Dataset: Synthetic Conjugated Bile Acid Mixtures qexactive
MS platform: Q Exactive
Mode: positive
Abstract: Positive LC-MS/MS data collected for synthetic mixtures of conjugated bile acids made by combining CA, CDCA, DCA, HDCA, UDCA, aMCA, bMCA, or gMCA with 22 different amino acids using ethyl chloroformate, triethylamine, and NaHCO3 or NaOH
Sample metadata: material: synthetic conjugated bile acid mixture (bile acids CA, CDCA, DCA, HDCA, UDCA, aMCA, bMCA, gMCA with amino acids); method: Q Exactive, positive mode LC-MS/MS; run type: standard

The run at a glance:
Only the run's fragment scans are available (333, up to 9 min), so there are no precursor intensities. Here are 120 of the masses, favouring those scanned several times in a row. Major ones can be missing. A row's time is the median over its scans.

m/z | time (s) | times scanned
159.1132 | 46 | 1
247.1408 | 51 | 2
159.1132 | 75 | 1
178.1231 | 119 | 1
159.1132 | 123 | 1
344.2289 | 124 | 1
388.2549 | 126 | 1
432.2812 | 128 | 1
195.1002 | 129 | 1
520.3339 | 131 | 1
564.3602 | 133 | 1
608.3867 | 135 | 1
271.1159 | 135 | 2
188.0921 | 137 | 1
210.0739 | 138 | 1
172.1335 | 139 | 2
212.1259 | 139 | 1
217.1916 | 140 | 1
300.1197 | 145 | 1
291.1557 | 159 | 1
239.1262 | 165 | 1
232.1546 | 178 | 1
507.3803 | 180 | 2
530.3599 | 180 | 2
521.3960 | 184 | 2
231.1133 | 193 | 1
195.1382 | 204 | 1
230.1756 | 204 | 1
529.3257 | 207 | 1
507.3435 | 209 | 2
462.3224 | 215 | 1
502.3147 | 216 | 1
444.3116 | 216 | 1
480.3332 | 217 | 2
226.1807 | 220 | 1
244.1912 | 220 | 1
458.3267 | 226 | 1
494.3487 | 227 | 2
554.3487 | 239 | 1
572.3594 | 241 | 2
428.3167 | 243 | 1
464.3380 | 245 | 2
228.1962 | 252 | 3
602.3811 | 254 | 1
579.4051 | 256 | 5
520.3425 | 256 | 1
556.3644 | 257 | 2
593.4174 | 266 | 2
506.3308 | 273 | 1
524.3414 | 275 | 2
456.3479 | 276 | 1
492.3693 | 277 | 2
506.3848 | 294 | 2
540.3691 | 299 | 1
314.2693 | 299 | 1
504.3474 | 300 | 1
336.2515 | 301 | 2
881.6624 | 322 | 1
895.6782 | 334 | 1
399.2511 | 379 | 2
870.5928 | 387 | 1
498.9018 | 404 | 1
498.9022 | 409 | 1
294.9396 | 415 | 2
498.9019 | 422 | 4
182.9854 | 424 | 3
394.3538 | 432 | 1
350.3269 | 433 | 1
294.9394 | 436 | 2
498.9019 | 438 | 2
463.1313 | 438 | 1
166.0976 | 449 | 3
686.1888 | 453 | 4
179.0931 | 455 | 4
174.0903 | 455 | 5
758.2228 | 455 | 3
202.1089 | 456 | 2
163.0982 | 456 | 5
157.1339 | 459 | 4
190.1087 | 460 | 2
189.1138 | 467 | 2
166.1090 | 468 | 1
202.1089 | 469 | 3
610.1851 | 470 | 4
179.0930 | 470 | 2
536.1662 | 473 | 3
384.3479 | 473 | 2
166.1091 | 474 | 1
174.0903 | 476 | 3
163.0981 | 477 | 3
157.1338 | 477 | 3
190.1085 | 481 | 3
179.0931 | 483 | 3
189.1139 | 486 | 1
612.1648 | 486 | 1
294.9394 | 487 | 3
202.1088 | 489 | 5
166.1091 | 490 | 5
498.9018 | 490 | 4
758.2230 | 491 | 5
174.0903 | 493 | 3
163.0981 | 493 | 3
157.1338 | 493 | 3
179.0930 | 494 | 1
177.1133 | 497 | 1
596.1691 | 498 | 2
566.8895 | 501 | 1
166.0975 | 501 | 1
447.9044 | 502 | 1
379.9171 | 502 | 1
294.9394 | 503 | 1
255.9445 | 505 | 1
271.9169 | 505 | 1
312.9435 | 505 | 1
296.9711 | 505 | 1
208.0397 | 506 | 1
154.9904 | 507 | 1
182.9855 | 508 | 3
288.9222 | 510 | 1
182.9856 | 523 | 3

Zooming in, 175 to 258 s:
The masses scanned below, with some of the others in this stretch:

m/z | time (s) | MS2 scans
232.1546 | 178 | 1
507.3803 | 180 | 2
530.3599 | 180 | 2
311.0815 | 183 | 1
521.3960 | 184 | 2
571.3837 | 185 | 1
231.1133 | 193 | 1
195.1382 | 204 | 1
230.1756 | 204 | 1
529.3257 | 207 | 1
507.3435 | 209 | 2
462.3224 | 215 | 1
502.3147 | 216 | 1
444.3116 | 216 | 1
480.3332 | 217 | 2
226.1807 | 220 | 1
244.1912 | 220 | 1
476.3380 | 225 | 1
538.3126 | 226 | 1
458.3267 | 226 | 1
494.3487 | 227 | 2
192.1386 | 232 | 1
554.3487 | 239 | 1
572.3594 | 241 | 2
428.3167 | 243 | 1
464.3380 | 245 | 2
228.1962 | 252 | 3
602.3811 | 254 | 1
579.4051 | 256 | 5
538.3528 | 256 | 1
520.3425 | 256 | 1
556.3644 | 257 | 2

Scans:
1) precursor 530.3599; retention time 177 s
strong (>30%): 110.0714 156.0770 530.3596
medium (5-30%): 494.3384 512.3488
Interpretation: [M+H]+, C30H47N3O5, CC(CCC(=O)NC(Cc1c[nH]cn1)C(=O)O)C1CCC2C3C(O)CC4CC(O)CCC4(C)C3CCC12C, His-CDCA [level 2] Ambiguous: His-HDCA (CC(CCC(=O)NC(Cc1c[nH]cn1)C(=O)O)C1CCC2C3CC(O)C4CC(O)CCC4(C)C3CCC12C) fits too.
Annotated peaks: 110.0714 = C5H8N3+; 156.0770 = C6H10N3O2+; 494.3384 = C30H44N3O3+ (2 H2O lost); 512.3488 = C30H46N3O4+ (H2O lost); 530.3596 = C30H48N3O5+ (precursor)

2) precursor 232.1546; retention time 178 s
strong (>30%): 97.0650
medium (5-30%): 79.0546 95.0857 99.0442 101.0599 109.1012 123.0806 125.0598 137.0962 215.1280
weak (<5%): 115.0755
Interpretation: The ion is C11H22NO4+.
Annotated peaks: 79.0546 = C6H7+; 95.0857 = C7H11+; 97.0650 = C6H9O+; 99.0442 = C5H7O2+; 101.0599 = C5H9O2+; 109.1012 = C8H13+; 115.0755 = C6H11O2+; 123.0806 = C8H11O+; 125.0598 = C7H9O2+; 137.0962 = C9H13O+; 215.1280 = C11H19O4+ (NH3 lost)

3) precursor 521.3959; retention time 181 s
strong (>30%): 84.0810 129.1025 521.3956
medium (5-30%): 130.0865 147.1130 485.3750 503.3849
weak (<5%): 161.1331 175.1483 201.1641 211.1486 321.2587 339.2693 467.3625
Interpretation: C30H53N2O5+; most likely C30H52N2O5 as [M+H]+. No structure assigned. Likely class: Steroids and steroid derivatives.
Annotated peaks: 84.0810 = C5H10N+; 129.1025 = C6H13N2O+; 130.0865 = C6H12NO2+; 147.1130 = C6H15N2O2+; 161.1331 = C12H17+; 175.1483 = C13H19+; 201.1641 = C15H21+; 211.1486 = C16H19+; 467.3625 = C30H47N2O2+ (3 H2O lost); 485.3750 = C30H49N2O3+ (2 H2O lost); 503.3849 = C30H51N2O4+ (H2O lost); 521.3956 = C30H53N2O5+ (precursor)

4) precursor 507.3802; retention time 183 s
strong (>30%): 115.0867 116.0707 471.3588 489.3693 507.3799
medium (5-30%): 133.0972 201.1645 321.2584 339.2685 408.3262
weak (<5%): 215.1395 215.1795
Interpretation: C29H51N2O5+; most likely C29H50N2O5 as [M+H]+. No structure assigned. Likely class: Steroids and steroid derivatives.
Annotated peaks: 115.0867 = C5H11N2O+; 116.0707 = C5H10NO2+; 133.0972 = C5H13N2O2+; 201.1645 = C15H21+; 215.1395 = C10H19N2O3+; 215.1795 = C16H23+; 408.3262 = C28H42NO+; 471.3588 = C29H47N2O3+ (2 H2O lost); 489.3693 = C29H49N2O4+ (H2O lost); 507.3799 = C29H51N2O5+ (precursor)

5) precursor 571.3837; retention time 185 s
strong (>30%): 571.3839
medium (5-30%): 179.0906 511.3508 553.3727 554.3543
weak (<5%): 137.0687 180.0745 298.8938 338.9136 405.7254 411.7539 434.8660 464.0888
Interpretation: Level 2: Arg-UDCA | C30H52N4O5 | [M+Na]+ | CC(CCC(=O)NC(CCCN=C(N)N)C(=O)O)C1CCC2C3C(O)CC4CC(O)CCC4(C)C3CCC12C.
Annotated peaks: 137.0687 = C5H10N2NaO+; 179.0906 = C6H12N4NaO+; 180.0745 = C6H11N3NaO2+; 511.3508 = C29H48N2NaO4+ (CH4N2O lost); 553.3727 = C30H50N4NaO4+ (H2O lost); 571.3839 = C30H52N4NaO5+ (precursor)

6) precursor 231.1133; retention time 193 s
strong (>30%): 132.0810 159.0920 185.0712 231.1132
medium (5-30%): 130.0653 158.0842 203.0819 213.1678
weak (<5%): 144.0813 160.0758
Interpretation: The ion is C13H15N2O2+.
Annotated peaks: 130.0653 = C9H8N+; 132.0810 = C9H10N+ (C4H5NO2 lost); 144.0813 = C10H10N+ (C3H5NO2 lost); 159.0920 = C10H11N2+ (C3H4O2 lost); 160.0758 = C10H10NO+ (C3H5NO lost); 185.0712 = C11H9N2O+ (C2H6O lost); 203.0819 = C11H11N2O2+ (C2H4 lost); 231.1132 = C13H15N2O2+ (precursor)

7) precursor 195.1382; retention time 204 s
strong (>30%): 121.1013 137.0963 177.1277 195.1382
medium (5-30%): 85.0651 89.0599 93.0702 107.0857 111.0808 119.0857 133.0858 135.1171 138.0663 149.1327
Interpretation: The ion is C12H19O2+.
Annotated peaks: 85.0651 = C5H9O+; 93.0702 = C7H9+; 107.0857 = C8H11+ (C4H8O2 lost); 111.0808 = C7H11O+ (C5H8O lost); 119.0857 = C9H11+ (C3H8O2 lost); 121.1013 = C9H13+ (C3H6O2 lost); 135.1171 = C10H15+ (C2H4O2 lost); 137.0963 = C9H13O+ (C3H6O lost); 149.1327 = C11H17+ (CH2O2 lost); 177.1277 = C12H17O+ (H2O lost); 195.1382 = C12H19O2+ (precursor)

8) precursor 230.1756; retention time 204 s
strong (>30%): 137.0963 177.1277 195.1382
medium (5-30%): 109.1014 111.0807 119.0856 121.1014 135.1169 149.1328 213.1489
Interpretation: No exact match. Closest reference: 2-((1S)-1-Hydroxypentyl)-4-methoxy-2,3-dihydropyran-6-one, CCCCC(O)C1CC(OC)=CC(=O)O1 ([M+NH4]+ 232.1543), shifted by -1.9793 (+CH2 -O). 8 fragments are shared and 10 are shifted. So [M+NH4]+ of C12H20O3. The scaffold is a hypothesis.
Annotated peaks: 109.1014 = C8H13+; 111.0807 = C7H11O+; 119.0856 = C9H11+; 121.1014 = C9H13+; 135.1169 = C10H15+; 137.0963 = C9H13O+; 149.1328 = C11H17+; 177.1277 = C12H17O+ (2 H2O + NH3 lost); 195.1382 = C12H19O2+ (H2O + NH3 lost); 213.1489 = C12H21O3+ (NH3 lost)

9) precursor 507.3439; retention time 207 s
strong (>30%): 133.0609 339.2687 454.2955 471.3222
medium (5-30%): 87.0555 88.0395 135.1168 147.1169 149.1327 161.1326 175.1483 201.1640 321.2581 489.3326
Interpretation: Putatively Asn-UDCA (C28H46N2O6, [M+H]+): CC(CCC(=O)NC(CC(N)=O)C(=O)O)C1CCC2C3C(O)CC4CC(O)CCC4(C)C3CCC12C Alternative with the same formula: Asn-HDCA (CC(CCC(=O)NC(CC(N)=O)C(=O)O)C1CCC2C3CC(O)C4CC(O)CCC4(C)C3CCC12C).
Annotated peaks: 87.0555 = C3H7N2O+; 88.0395 = C3H6NO2+; 133.0609 = C4H9N2O3+; 135.1168 = C10H15+; 147.1169 = C11H15+; 149.1327 = C11H17+; 161.1326 = C12H17+; 175.1483 = C13H19+; 201.1640 = C15H21+; 339.2687 = C24H35O+; 454.2955 = C28H40NO4+ (2 H2O + NH3 lost); 471.3222 = C28H43N2O4+ (2 H2O lost); 489.3326 = C28H45N2O5+ (H2O lost)

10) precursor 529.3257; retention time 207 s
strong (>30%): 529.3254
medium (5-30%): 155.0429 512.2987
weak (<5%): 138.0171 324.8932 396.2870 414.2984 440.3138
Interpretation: Comes out with scan 9, and the two masses fit one molecule, C28H46N2O6, as [M+H]+ there and [M+Na]+ here. Putatively Asn-UDCA (C28H46N2O6, [M+Na]+): CC(CCC(=O)NC(CC(N)=O)C(=O)O)C1CCC2C3C(O)CC4CC(O)CCC4(C)C3CCC12C The spectrum does not separate it from Asn-HDCA (CC(CCC(=O)NC(CC(N)=O)C(=O)O)C1CCC2C3CC(O)C4CC(O)CCC4(C)C3CCC12C).
Annotated peaks: 138.0171 = C4H5NNaO3+; 155.0429 = C4H8N2NaO3+; 396.2870 = C24H39NNaO2+; 414.2984 = C24H41NNaO3+; 440.3138 = C26H43NNaO3+ (C2H3NO3 lost); 512.2987 = C28H43NNaO6+ (NH3 lost); 529.3254 = C28H46N2NaO6+ (precursor)

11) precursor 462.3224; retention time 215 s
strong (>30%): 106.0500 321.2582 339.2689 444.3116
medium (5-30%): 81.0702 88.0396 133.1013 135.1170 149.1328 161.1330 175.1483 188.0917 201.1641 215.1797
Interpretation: [M+H-H2O]+, C27H45NO6, CC(CCC(=O)NC(CO)C(=O)O)C1CCC2C3C(O)CC4CC(O)CCC4(C)C3CCC12C, Ser-CDCA [level 2] Alternative with the same formula: Ser-HDCA (CC(CCC(=O)NC(CO)C(=O)O)C1CCC2C3CC(O)C4CC(O)CCC4(C)C3CCC12C).
Annotated peaks: 81.0702 = C6H9+; 88.0396 = C3H6NO2+; 106.0500 = C3H8NO3+; 133.1013 = C10H13+; 135.1170 = C10H15+; 149.1328 = C11H17+; 161.1330 = C12H17+; 175.1483 = C13H19+; 188.0917 = C8H14NO4+; 201.1641 = C15H21+; 215.1797 = C16H23+; 321.2582 = C24H33+; 339.2689 = C24H35O+; 444.3116 = C27H42NO4+ (H2O lost)

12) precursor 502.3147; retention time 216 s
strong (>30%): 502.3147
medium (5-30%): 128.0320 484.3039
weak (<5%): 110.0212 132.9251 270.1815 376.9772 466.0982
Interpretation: C27H45NNaO6+; most likely C27H45NO6 as [M+Na]+. No structure assigned. Likely class: Steroids and steroid derivatives.
Annotated peaks: 110.0212 = C3H5NNaO2+; 128.0320 = C3H7NNaO3+; 484.3039 = C27H43NNaO5+ (H2O lost); 502.3147 = C27H45NNaO6+ (precursor)

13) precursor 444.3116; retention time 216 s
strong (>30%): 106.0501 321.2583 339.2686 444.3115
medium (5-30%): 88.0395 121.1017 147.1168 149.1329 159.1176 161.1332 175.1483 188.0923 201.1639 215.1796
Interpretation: Elutes with scan 11, and the two masses fit one molecule, C27H45NO6, as [M+H-H2O]+ there and [M+H-2H2O]+ here. The ion is then C27H42NO4+.
Annotated peaks: 88.0395 = C3H6NO2+; 106.0501 = C3H8NO3+; 121.1017 = C9H13+; 147.1168 = C11H15+; 149.1329 = C11H17+; 159.1176 = C12H15+; 161.1332 = C12H17+; 175.1483 = C13H19+; 188.0923 = C8H14NO4+; 201.1639 = C15H21+; 215.1796 = C16H23+; 321.2583 = C24H33+; 339.2686 = C24H35O+; 444.3115 = C27H42NO4+ (precursor)

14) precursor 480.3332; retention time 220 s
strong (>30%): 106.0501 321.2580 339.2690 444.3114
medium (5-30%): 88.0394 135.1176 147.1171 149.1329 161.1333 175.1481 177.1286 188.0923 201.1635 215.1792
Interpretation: Elutes with scan 11, and the two masses fit one molecule, C27H45NO6, as [M+H-H2O]+ there and [M+H]+ here. The ion is then C27H46NO6+.
Annotated peaks: 88.0394 = C3H6NO2+; 106.0501 = C3H8NO3+; 135.1176 = C10H15+; 147.1171 = C11H15+; 149.1329 = C11H17+; 161.1333 = C12H17+; 175.1481 = C13H19+; 177.1286 = C12H17O+; 188.0923 = C8H14NO4+; 201.1635 = C15H21+; 215.1792 = C16H23+; 321.2580 = C24H33+; 339.2690 = C24H35O+; 444.3114 = C27H42NO4+ (2 H2O lost)

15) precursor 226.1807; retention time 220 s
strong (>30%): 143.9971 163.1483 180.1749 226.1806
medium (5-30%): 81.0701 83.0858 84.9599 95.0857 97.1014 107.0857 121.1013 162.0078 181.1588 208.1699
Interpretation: The ion is C13H24NO2+.
Ranked candidates: 13-amino-13-oxotridecanoic acid, NC(=O)CCCCCCCCCCCC(=O)O as [M+H-H2O]+ (in silico) 7%; 12-cyanododecanoic acid, N#CCCCCCCCCCCCC(=O)O as [M+H]+ 4%; not listed 89%
Annotated peaks: 81.0701 = C6H9+; 83.0858 = C6H11+; 95.0857 = C7H11+; 97.1014 = C7H13+; 107.0857 = C8H11+; 121.1013 = C9H13+; 163.1483 = C12H19+ (CH5NO2 lost); 180.1749 = C12H22N+ (CH2O2 lost); 181.1588 = C12H21O+ (CH3NO lost); 208.1699 = C13H22NO+ (H2O lost); 226.1806 = C13H24NO2+ (precursor)

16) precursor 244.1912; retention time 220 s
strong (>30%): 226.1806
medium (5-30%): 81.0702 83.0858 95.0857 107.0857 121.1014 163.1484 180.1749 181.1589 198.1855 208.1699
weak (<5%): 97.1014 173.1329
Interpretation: C13H26NO3+; most likely C13H25NO3 as [M+H]+. No structure assigned. Likely class: Fatty Acyls.
Ranked candidates for C13H25NO3 [M+H]+: 13-amino-13-oxotridecanoic acid, NC(=O)CCCCCCCCCCCC(=O)O (in silico) 21%; not listed 79%
Annotated peaks: 81.0702 = C6H9+; 83.0858 = C6H11+; 95.0857 = C7H11+; 97.1014 = C7H13+; 107.0857 = C8H11+; 121.1014 = C9H13+; 163.1484 = C12H19+; 173.1329 = C13H17+; 180.1749 = C12H22N+ (CH2O2 + H2O lost); 181.1589 = C12H21O+ (CH5NO2 lost); 198.1855 = C12H24NO+ (CH2O2 lost); 208.1699 = C13H22NO+ (2 H2O lost); 226.1806 = C13H24NO2+ (H2O lost)

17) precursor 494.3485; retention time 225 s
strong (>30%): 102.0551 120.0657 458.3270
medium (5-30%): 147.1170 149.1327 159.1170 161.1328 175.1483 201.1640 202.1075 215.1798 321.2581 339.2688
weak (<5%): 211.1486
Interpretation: Thr-DCA, CC(O)C(NC(=O)CCC(C)C1CCC2C3CCC4CC(O)CCC4(C)C3CC(O)C12C)C(=O)O or a close isomer (C28H47NO6, [M+H]+). Likely class: Steroids and steroid derivatives.
Ranked candidates for C28H47NO6 [M+H]+: Thr-DCA, CC(O)C(NC(=O)CCC(C)C1CCC2C3CCC4CC(O)CCC4(C)C3CC(O)C12C)C(=O)O 10%; CC(CCC(=O)NC(CCO)C(=O)O)C1CCC2C3CCC4CC(O)CCC4(C)C3CC(O)C12C (in silico) 3%; not listed 87%
Annotated peaks: 102.0551 = C4H8NO2+; 120.0657 = C4H10NO3+; 147.1170 = C11H15+; 149.1327 = C11H17+; 159.1170 = C12H15+; 161.1328 = C12H17+; 175.1483 = C13H19+; 201.1640 = C15H21+; 202.1075 = C9H16NO4+; 211.1486 = C16H19+; 215.1798 = C16H23+; 458.3270 = C28H44NO4+ (2 H2O lost)

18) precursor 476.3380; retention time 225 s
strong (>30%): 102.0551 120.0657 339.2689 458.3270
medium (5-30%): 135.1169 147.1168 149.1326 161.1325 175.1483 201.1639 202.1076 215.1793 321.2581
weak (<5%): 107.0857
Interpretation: Comes out with scan 17, and together they fit one molecule, C28H47NO6, as [M+H]+ there and [M+H-H2O]+ here. That would make the ion C28H46NO5+.
Annotated peaks: 102.0551 = C4H8NO2+; 107.0857 = C8H11+; 120.0657 = C4H10NO3+; 135.1169 = C10H15+; 147.1168 = C11H15+; 149.1326 = C11H17+; 161.1325 = C12H17+; 175.1483 = C13H19+; 201.1639 = C15H21+; 202.1076 = C9H16NO4+; 215.1793 = C16H23+; 339.2689 = C24H35O+; 458.3270 = C28H44NO4+ (H2O lost)

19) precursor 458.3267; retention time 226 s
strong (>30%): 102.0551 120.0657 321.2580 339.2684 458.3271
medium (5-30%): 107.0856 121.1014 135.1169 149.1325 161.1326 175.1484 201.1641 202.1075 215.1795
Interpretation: Elutes with scan 17, and the two masses fit one molecule, C28H47NO6, as [M+H]+ there and [M+H-2H2O]+ here. So this ion is probably C28H44NO4+.
Annotated peaks: 102.0551 = C4H8NO2+; 107.0856 = C8H11+; 120.0657 = C4H10NO3+; 121.1014 = C9H13+; 135.1169 = C10H15+; 149.1325 = C11H17+; 161.1326 = C12H17+; 175.1484 = C13H19+; 201.1641 = C15H21+; 202.1075 = C9H16NO4+; 215.1795 = C16H23+; 321.2580 = C24H33+; 339.2684 = C24H35O+; 458.3271 = C28H44NO4+ (precursor)

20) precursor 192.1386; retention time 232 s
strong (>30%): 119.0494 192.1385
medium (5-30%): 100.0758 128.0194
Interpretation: The ion is C12H18NO+. Likely class: Benzene and substituted derivatives.
Annotated peaks: 100.0758 = C5H10NO+ (C7H8 lost); 119.0494 = C8H7O+ (C4H11N lost); 192.1385 = C12H18NO+ (precursor)

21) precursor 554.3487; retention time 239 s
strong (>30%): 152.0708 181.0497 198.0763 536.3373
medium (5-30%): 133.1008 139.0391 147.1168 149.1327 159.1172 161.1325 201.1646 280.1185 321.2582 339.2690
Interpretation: The ion is C33H48NO6+. Likely class: Steroids and steroid derivatives.
Annotated peaks: 133.1008 = C10H13+; 139.0391 = C7H7O3+; 147.1168 = C11H15+; 149.1327 = C11H17+; 152.0708 = C8H10NO2+; 159.1172 = C12H15+; 161.1325 = C12H17+; 181.0497 = C9H9O4+; 198.0763 = C9H12NO4+; 201.1646 = C15H21+; 280.1185 = C14H18NO5+; 321.2582 = C24H33+; 339.2690 = C24H35O+; 536.3373 = C33H46NO5+ (H2O lost)

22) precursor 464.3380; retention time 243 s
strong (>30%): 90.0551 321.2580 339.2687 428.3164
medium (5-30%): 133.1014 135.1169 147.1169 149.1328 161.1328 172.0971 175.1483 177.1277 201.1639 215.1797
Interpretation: [M+H]+ of C27H45NO5; probably Ala-DCA, CC(NC(=O)CCC(C)C1CCC2C3CCC4CC(O)CCC4(C)C3CC(O)C12C)C(=O)O or a near isomer. Likely class: Steroids and steroid derivatives.
Annotated peaks: 90.0551 = C3H8NO2+; 133.1014 = C10H13+; 135.1169 = C10H15+; 147.1169 = C11H15+; 149.1328 = C11H17+; 161.1328 = C12H17+; 172.0971 = C8H14NO3+; 175.1483 = C13H19+; 177.1277 = C12H17O+; 201.1639 = C15H21+; 215.1797 = C16H23+; 321.2580 = C24H33+; 339.2687 = C24H35O+; 428.3164 = C27H42NO3+ (2 H2O lost)

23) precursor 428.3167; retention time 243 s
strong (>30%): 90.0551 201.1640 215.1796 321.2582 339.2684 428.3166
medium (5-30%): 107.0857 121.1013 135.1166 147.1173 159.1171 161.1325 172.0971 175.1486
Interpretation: Elutes with scan 22, and the two masses fit one molecule, C27H45NO5, as [M+H]+ there and [M+H-2H2O]+ here. That would make the ion C27H42NO3+.
Annotated peaks: 90.0551 = C3H8NO2+; 107.0857 = C8H11+; 121.1013 = C9H13+; 135.1166 = C10H15+; 147.1173 = C11H15+; 159.1171 = C12H15+; 161.1325 = C12H17+; 172.0971 = C8H14NO3+; 175.1486 = C13H19+; 201.1640 = C15H21+; 215.1796 = C16H23+; 321.2582 = C24H33+; 339.2684 = C24H35O+ (C3H7NO2 lost); 428.3166 = C27H42NO3+ (precursor)

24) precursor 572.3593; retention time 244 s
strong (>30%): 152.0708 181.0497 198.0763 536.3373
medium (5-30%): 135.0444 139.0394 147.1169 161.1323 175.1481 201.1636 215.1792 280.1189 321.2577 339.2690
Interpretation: Ldopa-udca, C33H49NO7, [M+H]+, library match (level 2). SMILES CC(CCC(=O)NC(Cc1ccc(O)c(O)c1)C(=O)O)C1CCC2C3C(O)CC4CC(O)CCC4(C)C3CCC12C Ambiguous: Ldopa-hdca (CC(CCC(=O)NC(Cc1ccc(O)c(O)c1)C(=O)O)C1CCC2C3CC(O)C4CC(O)CCC4(C)C3CCC12C) fits too.
Annotated peaks: 135.0444 = C8H7O2+; 139.0394 = C7H7O3+; 147.1169 = C11H15+; 152.0708 = C8H10NO2+; 161.1323 = C12H17+; 175.1481 = C13H19+; 181.0497 = C9H9O4+; 198.0763 = C9H12NO4+; 201.1636 = C15H21+; 215.1792 = C16H23+; 280.1189 = C14H18NO5+; 321.2577 = C24H33+; 339.2690 = C24H35O+; 536.3373 = C33H46NO5+ (2 H2O lost)

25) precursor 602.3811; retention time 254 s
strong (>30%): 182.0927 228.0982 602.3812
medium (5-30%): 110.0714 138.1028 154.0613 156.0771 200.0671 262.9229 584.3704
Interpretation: Tentative composition C33H52N3O7+.
Annotated peaks: 110.0714 = C5H8N3+; 138.1028 = C7H12N3+; 154.0613 = C6H8N3O2+; 156.0771 = C6H10N3O2+; 182.0927 = C8H12N3O2+; 200.0671 = C7H10N3O4+; 228.0982 = C9H14N3O4+; 584.3704 = C33H50N3O6+ (H2O lost); 602.3812 = C33H52N3O7+ (precursor)

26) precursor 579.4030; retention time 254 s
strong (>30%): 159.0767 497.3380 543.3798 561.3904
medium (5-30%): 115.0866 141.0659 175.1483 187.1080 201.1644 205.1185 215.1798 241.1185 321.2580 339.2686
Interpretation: Best formula C32H54N2O7 as [M+H]+; not identified further.
Annotated peaks: 115.0866 = C5H11N2O+; 141.0659 = C6H9N2O2+; 159.0767 = C6H11N2O3+; 175.1483 = C13H19+; 187.1080 = C8H15N2O3+; 201.1644 = C15H21+; 205.1185 = C8H17N2O4+; 215.1798 = C16H23+; 241.1185 = C11H17N2O4+; 339.2686 = C24H35O+; 497.3380 = C30H45N2O4+; 543.3798 = C32H51N2O5+ (2 H2O lost); 561.3904 = C32H53N2O6+ (H2O lost)

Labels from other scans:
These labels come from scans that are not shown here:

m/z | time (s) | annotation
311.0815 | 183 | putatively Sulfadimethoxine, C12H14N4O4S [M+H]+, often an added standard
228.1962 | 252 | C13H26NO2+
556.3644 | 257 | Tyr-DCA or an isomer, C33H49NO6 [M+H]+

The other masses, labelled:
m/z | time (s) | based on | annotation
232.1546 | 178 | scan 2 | C11H22NO4+
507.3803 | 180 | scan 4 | probably C29H50N2O5 [M+H]+
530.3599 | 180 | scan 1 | putatively His-CDCA or an isomer, C30H47N3O5 [M+H]+
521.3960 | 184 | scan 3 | probably C30H52N2O5 [M+H]+
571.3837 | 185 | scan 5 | putatively Arg-UDCA, C30H52N4O5 [M+Na]+
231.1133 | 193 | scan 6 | C13H15N2O2+
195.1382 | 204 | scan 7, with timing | probably [M+H-H2O]+ of the molecule that gives 230.1756 (C12H20O3)
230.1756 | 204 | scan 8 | probably C12H20O3 [M+NH4]+
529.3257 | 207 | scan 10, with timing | probably [M+Na]+ of the molecule that gives 507.3435 (putatively Asn-UDCA or an isomer)
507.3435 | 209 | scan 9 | putatively Asn-UDCA or an isomer, C28H46N2O6 [M+H]+
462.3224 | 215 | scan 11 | putatively Ser-CDCA or an isomer, C27H45NO6 [M+H-H2O]+
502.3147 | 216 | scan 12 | probably C27H45NO6 [M+Na]+
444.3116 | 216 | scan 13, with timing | probably [M+H-2H2O]+ of the molecule that gives 462.3224 (putatively Ser-CDCA or an isomer)
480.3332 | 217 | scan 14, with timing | probably [M+H]+ of the molecule that gives 462.3224 (putatively Ser-CDCA or an isomer)
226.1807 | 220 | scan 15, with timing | probably [M+H-H2O]+ of the molecule that gives 244.1912 (C13H25NO3)
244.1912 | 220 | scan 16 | probably C13H25NO3 [M+H]+
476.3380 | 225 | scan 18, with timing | probably [M+H-H2O]+ of the molecule that gives 494.3487 (Thr-DCA or an isomer)
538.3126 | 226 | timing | probably [M+2Na-H]+ of the molecule that gives 494.3487 (Thr-DCA or an isomer)
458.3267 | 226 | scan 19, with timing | probably [M+H-2H2O]+ of the molecule that gives 494.3487 (Thr-DCA or an isomer)
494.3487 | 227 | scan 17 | Thr-DCA or an isomer, C28H47NO6 [M+H]+
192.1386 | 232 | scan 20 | C12H18NO+
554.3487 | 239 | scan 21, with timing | probably [M+H-H2O]+ of the molecule that gives 572.3594 (putatively Ldopa-udca or an isomer)
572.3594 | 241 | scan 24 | putatively Ldopa-udca or an isomer, C33H49NO7 [M+H]+
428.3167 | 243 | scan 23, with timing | probably [M+H-2H2O]+ of the molecule that gives 464.3380 (likely Ala-DCA or an isomer)
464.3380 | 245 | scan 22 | likely Ala-DCA or an isomer, C27H45NO5 [M+H]+
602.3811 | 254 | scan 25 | tentatively C33H52N3O7+
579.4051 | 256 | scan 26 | probably C32H54N2O7 [M+H]+
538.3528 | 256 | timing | probably [M+H-H2O]+ of the molecule that gives 556.3644 (Tyr-DCA or an isomer)
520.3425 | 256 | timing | probably [M+H-2H2O]+ of the molecule that gives 556.3644 (Tyr-DCA or an isomer)

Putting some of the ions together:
- At 204 s, 2 masses probably come from one molecule, C12H20O3: 230.1756 [M+NH4]+ and 195.1382 [M+H-H2O]+.
- At 209 s, 2 masses probably come from one molecule, putatively Asn-UDCA or an isomer (C28H46N2O6): 507.3435 [M+H]+ and 529.3257 [M+Na]+.
- At 215 s, 3 masses probably come from one molecule, putatively Ser-CDCA or an isomer (C27H45NO6): 462.3224 [M+H-H2O]+, 480.3332 [M+H]+ and 444.3116 [M+H-2H2O]+.
- At 220 s, 2 masses probably come from one molecule, C13H25NO3: 244.1912 [M+H]+ and 226.1807 [M+H-H2O]+.
- At 227 s, 4 masses probably come from one molecule, Thr-DCA or an isomer (C28H47NO6): 494.3487 [M+H]+, 476.3380 [M+H-H2O]+, 458.3267 [M+H-2H2O]+ and 538.3126 [M+2Na-H]+.
- At 241 s, 2 masses probably come from one molecule, putatively Ldopa-udca or an isomer (C33H49NO7): 572.3594 [M+H]+ and 554.3487 [M+H-H2O]+.
- At 245 s, 2 masses probably come from one molecule, likely Ala-DCA or an isomer (C27H45NO5): 464.3380 [M+H]+ and 428.3167 [M+H-2H2O]+.
- At 257 s, 3 masses probably come from one molecule, Tyr-DCA or an isomer (C33H49NO6): 556.3644 [M+H]+, 538.3528 [M+H-H2O]+ and 520.3425 [M+H-2H2O]+.